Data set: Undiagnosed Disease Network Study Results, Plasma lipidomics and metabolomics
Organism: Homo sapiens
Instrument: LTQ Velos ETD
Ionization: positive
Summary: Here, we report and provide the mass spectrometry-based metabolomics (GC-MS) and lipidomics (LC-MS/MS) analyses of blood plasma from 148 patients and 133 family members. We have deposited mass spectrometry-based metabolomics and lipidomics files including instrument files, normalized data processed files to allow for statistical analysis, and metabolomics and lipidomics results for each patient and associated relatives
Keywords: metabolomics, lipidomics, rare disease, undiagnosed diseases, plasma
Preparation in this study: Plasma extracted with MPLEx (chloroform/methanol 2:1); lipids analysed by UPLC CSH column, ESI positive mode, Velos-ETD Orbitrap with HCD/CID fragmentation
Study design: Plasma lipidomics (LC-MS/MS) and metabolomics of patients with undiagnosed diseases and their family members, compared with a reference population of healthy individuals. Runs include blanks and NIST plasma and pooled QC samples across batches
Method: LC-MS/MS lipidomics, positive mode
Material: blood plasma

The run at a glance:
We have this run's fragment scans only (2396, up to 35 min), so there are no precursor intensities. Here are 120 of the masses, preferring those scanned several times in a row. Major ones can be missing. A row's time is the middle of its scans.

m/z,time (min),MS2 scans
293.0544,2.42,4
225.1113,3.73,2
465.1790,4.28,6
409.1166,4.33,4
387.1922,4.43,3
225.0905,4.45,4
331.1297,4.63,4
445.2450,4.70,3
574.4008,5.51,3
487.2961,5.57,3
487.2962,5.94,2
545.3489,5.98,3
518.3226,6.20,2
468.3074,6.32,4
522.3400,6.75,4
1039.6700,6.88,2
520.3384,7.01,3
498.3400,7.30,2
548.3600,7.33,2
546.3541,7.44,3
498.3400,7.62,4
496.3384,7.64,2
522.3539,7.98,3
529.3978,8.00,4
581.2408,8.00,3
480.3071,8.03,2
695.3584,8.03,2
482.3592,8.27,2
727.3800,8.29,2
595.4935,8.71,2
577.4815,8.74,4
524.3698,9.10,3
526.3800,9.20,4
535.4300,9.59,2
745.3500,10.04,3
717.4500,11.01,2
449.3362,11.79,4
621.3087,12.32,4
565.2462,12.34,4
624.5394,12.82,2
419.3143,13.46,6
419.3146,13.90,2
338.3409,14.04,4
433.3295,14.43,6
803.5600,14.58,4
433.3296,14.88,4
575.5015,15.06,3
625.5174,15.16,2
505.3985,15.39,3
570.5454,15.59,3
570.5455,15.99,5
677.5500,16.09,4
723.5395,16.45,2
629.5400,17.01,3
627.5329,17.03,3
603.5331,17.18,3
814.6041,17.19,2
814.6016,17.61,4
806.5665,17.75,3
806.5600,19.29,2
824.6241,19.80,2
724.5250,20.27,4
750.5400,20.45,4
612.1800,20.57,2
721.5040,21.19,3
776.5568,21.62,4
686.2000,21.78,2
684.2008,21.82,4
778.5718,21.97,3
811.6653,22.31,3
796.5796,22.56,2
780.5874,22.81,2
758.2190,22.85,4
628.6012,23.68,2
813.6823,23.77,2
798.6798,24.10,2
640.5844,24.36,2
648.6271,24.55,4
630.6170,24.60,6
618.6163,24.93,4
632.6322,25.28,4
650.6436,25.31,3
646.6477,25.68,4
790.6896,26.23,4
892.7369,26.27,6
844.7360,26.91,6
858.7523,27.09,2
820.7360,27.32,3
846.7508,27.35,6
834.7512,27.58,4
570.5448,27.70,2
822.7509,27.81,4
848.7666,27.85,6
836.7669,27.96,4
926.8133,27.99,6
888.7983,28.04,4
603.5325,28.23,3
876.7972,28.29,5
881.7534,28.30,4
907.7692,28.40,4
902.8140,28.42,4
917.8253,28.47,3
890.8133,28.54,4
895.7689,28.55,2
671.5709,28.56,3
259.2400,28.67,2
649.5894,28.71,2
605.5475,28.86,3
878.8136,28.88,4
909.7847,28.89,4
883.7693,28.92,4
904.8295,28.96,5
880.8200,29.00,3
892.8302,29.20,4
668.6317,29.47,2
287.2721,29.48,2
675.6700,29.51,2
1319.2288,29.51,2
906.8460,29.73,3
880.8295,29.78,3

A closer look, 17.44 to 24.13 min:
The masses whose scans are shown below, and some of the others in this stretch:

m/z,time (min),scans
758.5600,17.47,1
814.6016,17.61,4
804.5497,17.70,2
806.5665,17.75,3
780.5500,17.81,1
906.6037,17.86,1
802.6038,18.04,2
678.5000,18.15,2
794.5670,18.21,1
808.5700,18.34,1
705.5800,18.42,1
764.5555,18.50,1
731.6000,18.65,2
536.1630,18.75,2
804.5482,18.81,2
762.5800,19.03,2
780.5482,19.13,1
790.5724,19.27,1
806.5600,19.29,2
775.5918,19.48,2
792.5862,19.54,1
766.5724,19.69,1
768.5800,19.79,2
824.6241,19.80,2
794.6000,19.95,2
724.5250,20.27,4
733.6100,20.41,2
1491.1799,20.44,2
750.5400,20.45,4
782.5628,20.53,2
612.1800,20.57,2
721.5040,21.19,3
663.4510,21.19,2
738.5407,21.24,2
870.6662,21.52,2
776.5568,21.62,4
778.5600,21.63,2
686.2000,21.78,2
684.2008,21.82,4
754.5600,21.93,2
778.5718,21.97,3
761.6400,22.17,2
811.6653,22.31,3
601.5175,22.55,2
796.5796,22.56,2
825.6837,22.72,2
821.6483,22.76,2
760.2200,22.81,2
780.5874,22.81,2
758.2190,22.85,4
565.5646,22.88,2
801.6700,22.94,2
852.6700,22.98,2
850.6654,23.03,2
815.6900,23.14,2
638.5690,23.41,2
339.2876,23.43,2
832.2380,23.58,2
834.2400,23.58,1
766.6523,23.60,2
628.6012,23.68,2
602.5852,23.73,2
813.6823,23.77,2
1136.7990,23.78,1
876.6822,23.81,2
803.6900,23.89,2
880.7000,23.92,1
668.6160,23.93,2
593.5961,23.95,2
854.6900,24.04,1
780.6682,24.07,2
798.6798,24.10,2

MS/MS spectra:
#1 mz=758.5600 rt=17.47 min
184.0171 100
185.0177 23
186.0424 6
Ranked ion formulas (unconfirmed): C41H81N3O5PS+, score 0.13. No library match.

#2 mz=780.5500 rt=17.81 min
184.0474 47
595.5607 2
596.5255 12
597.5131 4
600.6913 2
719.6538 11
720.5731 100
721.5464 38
Tentative composition C44H79NO8P+.

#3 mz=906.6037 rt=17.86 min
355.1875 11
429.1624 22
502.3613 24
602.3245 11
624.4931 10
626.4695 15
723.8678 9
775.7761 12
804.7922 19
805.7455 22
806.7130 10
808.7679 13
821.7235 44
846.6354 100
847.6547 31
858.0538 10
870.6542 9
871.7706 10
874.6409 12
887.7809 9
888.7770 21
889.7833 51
Tentative composition C47H89NO13P+.

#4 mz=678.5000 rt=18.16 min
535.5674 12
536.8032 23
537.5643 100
Reads as inorganic or metal-containing ion. (p = 0.80)

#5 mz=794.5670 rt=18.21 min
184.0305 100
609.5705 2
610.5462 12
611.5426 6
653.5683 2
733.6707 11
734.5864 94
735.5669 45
Tentative composition C45H81NO8P+. (p = 0.50).
Peak formulas, by exact mass: m/z 735.5669 C44H80O6P+ loss of CHNO2

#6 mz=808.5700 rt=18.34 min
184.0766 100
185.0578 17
Tentative composition C42H83NO11P+.

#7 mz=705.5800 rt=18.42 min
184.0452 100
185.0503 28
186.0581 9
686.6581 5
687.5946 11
Tentative composition C40H82O7P+. A better scan would help confirm this.

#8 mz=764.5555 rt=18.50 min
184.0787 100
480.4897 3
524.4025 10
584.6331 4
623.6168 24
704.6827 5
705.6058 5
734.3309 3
Tentative composition C44H79NO7P+. Much of the strong signal is not assigned to this ion.

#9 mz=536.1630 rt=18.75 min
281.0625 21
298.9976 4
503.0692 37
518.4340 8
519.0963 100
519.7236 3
Reads as siloxane background ion. A better scan would help confirm this. (p = 0.93)

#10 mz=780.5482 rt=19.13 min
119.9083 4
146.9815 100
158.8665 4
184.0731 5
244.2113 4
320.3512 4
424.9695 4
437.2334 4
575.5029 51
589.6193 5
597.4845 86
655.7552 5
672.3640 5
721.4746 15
C42H80NNaO8P+; most likely C42H80NO8P as [M+Na]+. No structure assigned. (p = 0.82). Likely class: Glycerophospholipids.
Peak formulas, by exact mass: m/z 721.4746 C39H71NaO8P+ loss of C3H9N | m/z 575.5029 C37H67O4+ | m/z 146.9815 C2H5NaO4P+

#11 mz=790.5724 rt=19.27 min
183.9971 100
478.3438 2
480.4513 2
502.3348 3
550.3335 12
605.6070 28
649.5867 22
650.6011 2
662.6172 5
Tentative composition C46H81NO7P+. Much of the strong signal is not assigned to this ion.

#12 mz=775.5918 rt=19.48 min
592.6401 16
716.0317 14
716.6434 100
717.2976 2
Tentative composition C42H84N2O8P+. A better scan would help confirm this. Much of the strong signal is not assigned to this ion.

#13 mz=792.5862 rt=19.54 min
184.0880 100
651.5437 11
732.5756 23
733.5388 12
Tentative composition C46H83NO7P+. A better scan would help confirm this. (p = 0.75).
Peak formulas, by exact mass: m/z 733.5388 C43H76NO6P+• | m/z 651.5437 C40H76O4P+

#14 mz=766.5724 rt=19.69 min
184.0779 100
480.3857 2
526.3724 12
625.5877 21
Tentative composition C44H81NO7P+. Much of the strong signal is not assigned to this ion.

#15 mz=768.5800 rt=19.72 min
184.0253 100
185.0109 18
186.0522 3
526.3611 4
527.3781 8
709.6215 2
Tentative composition C44H81NO7P+. What was isolated is the M+2 isotope of that ion.

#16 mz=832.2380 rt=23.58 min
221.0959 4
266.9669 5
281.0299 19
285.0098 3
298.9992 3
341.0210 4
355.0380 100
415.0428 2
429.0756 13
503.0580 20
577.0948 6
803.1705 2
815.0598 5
Reads as siloxane background ion. A better scan would help confirm this. (p = 0.93)

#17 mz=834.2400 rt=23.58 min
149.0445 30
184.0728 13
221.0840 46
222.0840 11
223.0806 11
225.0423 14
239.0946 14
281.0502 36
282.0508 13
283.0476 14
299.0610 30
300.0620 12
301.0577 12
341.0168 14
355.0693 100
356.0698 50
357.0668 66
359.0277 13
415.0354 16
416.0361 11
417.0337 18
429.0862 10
Fragments with one fitting formula: 149.0445 C5H9O5+. Formula: undetermined. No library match.

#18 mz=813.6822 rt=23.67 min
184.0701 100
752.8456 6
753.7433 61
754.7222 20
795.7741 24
Tentative composition C47H94N2O6P+.

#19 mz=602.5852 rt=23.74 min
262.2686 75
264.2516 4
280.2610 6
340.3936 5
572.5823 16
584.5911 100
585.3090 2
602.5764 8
Composition C40H76NO2+; not identified further. A better scan would help confirm this. Much of the strong signal is not assigned to this ion.

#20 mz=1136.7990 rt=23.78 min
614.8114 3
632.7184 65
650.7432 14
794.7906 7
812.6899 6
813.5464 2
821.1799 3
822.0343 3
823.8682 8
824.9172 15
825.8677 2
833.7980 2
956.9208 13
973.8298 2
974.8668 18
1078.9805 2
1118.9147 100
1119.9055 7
Tentative composition C60H114NO18+. A better scan would help confirm this. Much of the strong signal is not assigned to this ion.

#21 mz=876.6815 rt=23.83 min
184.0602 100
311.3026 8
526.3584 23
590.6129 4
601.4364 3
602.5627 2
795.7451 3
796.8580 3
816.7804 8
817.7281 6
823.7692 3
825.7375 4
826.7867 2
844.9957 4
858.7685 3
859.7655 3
Probably PC O-44:6, C52H94NO7P, as [M+H]+. A better scan would help confirm this. (p = 0.71).
Peak formulas, by exact mass: m/z 184.0602 C8H10NO4+

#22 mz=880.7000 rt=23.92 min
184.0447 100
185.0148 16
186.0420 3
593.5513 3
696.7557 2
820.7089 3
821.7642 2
Tentative composition C52H97NO7P+. What was isolated is the M+2 isotope of that ion.

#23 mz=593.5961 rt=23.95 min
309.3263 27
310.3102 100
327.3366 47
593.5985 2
[M+H]+ of C38H76N2O2; probably CCCCCCCCCCCCCCCCCC(=O)NCCNC(=O)CCCCCCCCCCCCCCCCC or a near isomer. (p = 0.75). Likely class: Fatty Acyls.
Peak formulas, by exact mass: m/z 593.5985 C38H77N2O2+ precursor | m/z 327.3366 C20H43N2O+ | m/z 310.3102 C20H40NO+ | m/z 309.3263 C20H41N2+

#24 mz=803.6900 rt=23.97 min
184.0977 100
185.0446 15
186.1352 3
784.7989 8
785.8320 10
Tentative composition C46H94N2O6P+. What was isolated is the M+2 isotope of that ion. (p = 0.62)

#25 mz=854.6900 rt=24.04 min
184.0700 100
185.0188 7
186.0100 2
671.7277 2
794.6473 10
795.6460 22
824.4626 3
Tentative composition C50H95NO7P+. What was isolated is the M+2 isotope of that ion.

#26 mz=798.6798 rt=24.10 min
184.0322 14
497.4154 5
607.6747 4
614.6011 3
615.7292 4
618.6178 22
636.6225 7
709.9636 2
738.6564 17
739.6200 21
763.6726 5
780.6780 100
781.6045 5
Composition C47H92NO8+; not identified further. A better scan would help confirm this.

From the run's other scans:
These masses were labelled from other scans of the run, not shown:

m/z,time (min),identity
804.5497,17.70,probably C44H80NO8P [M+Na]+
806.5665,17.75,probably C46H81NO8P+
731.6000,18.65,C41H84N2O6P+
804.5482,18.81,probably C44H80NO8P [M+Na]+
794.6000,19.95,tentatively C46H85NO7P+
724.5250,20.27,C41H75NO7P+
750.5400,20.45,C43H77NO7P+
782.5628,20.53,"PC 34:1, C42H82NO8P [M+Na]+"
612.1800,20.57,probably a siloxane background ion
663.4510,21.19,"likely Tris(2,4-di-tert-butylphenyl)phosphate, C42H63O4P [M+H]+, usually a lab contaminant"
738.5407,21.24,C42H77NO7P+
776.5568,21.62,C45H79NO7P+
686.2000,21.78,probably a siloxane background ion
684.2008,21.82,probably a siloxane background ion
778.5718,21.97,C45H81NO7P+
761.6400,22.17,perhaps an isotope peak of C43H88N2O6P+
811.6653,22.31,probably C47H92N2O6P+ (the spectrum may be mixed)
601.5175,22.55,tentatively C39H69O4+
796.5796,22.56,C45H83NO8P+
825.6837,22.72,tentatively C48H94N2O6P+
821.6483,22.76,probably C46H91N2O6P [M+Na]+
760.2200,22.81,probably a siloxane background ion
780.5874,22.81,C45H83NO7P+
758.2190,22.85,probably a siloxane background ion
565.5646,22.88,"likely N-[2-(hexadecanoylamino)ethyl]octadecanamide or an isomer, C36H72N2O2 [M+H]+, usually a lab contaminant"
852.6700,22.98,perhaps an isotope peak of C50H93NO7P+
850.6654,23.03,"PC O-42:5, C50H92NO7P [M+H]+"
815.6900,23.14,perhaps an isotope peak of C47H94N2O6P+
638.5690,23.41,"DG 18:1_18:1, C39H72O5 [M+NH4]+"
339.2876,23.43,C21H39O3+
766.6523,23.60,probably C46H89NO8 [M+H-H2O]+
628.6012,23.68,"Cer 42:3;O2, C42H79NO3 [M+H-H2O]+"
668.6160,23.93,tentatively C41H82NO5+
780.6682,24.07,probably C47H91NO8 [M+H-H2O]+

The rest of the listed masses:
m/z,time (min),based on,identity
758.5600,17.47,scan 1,not assigned
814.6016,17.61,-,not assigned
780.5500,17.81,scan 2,tentatively C44H79NO8P+
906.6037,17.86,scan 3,tentatively C47H89NO13P+
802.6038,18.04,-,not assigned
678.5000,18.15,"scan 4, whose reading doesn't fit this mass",not assigned
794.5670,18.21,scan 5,tentatively C45H81NO8P+
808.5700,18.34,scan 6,tentatively C42H83NO11P+
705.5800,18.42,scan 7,tentatively C40H82O7P+
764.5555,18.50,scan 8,tentatively C44H79NO7P+ (the spectrum may be mixed)
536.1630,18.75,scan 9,probably a siloxane background ion
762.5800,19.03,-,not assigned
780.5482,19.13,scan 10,probably C42H80NO8P [M+Na]+
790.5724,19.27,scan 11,tentatively C46H81NO7P+ (the spectrum may be mixed)
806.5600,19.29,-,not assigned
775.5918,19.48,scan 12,tentatively C42H84N2O8P+ (the spectrum may be mixed)
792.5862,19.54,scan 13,tentatively C46H83NO7P+
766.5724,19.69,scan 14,tentatively C44H81NO7P+ (the spectrum may be mixed)
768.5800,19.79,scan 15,perhaps an isotope peak of C44H81NO7P+
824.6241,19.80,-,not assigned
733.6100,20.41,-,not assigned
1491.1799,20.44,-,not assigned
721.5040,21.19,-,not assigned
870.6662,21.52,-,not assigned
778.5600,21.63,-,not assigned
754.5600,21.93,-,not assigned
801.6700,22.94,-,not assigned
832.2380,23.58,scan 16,probably a siloxane background ion
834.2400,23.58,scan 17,not assigned
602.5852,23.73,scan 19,probably C40H76NO2+ (the spectrum may be mixed)
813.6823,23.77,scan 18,tentatively C47H94N2O6P+
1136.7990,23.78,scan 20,tentatively C60H114NO18+ (the spectrum may be mixed)
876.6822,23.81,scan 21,"likely PC O-44:6, C52H94NO7P [M+H]+"
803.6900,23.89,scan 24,perhaps an isotope peak of C46H94N2O6P+
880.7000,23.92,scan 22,perhaps an isotope peak of C52H97NO7P+
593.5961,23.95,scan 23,"likely CCCCCCCCCCCCCCCCCC(=O)NCCNC(=O)CCCCCCCCCCCCCCCCC or an isomer, C38H76N2O2 [M+H]+, usually a lab contaminant"
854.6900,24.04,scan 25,perhaps an isotope peak of C50H95NO7P+
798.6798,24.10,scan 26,probably C47H92NO8+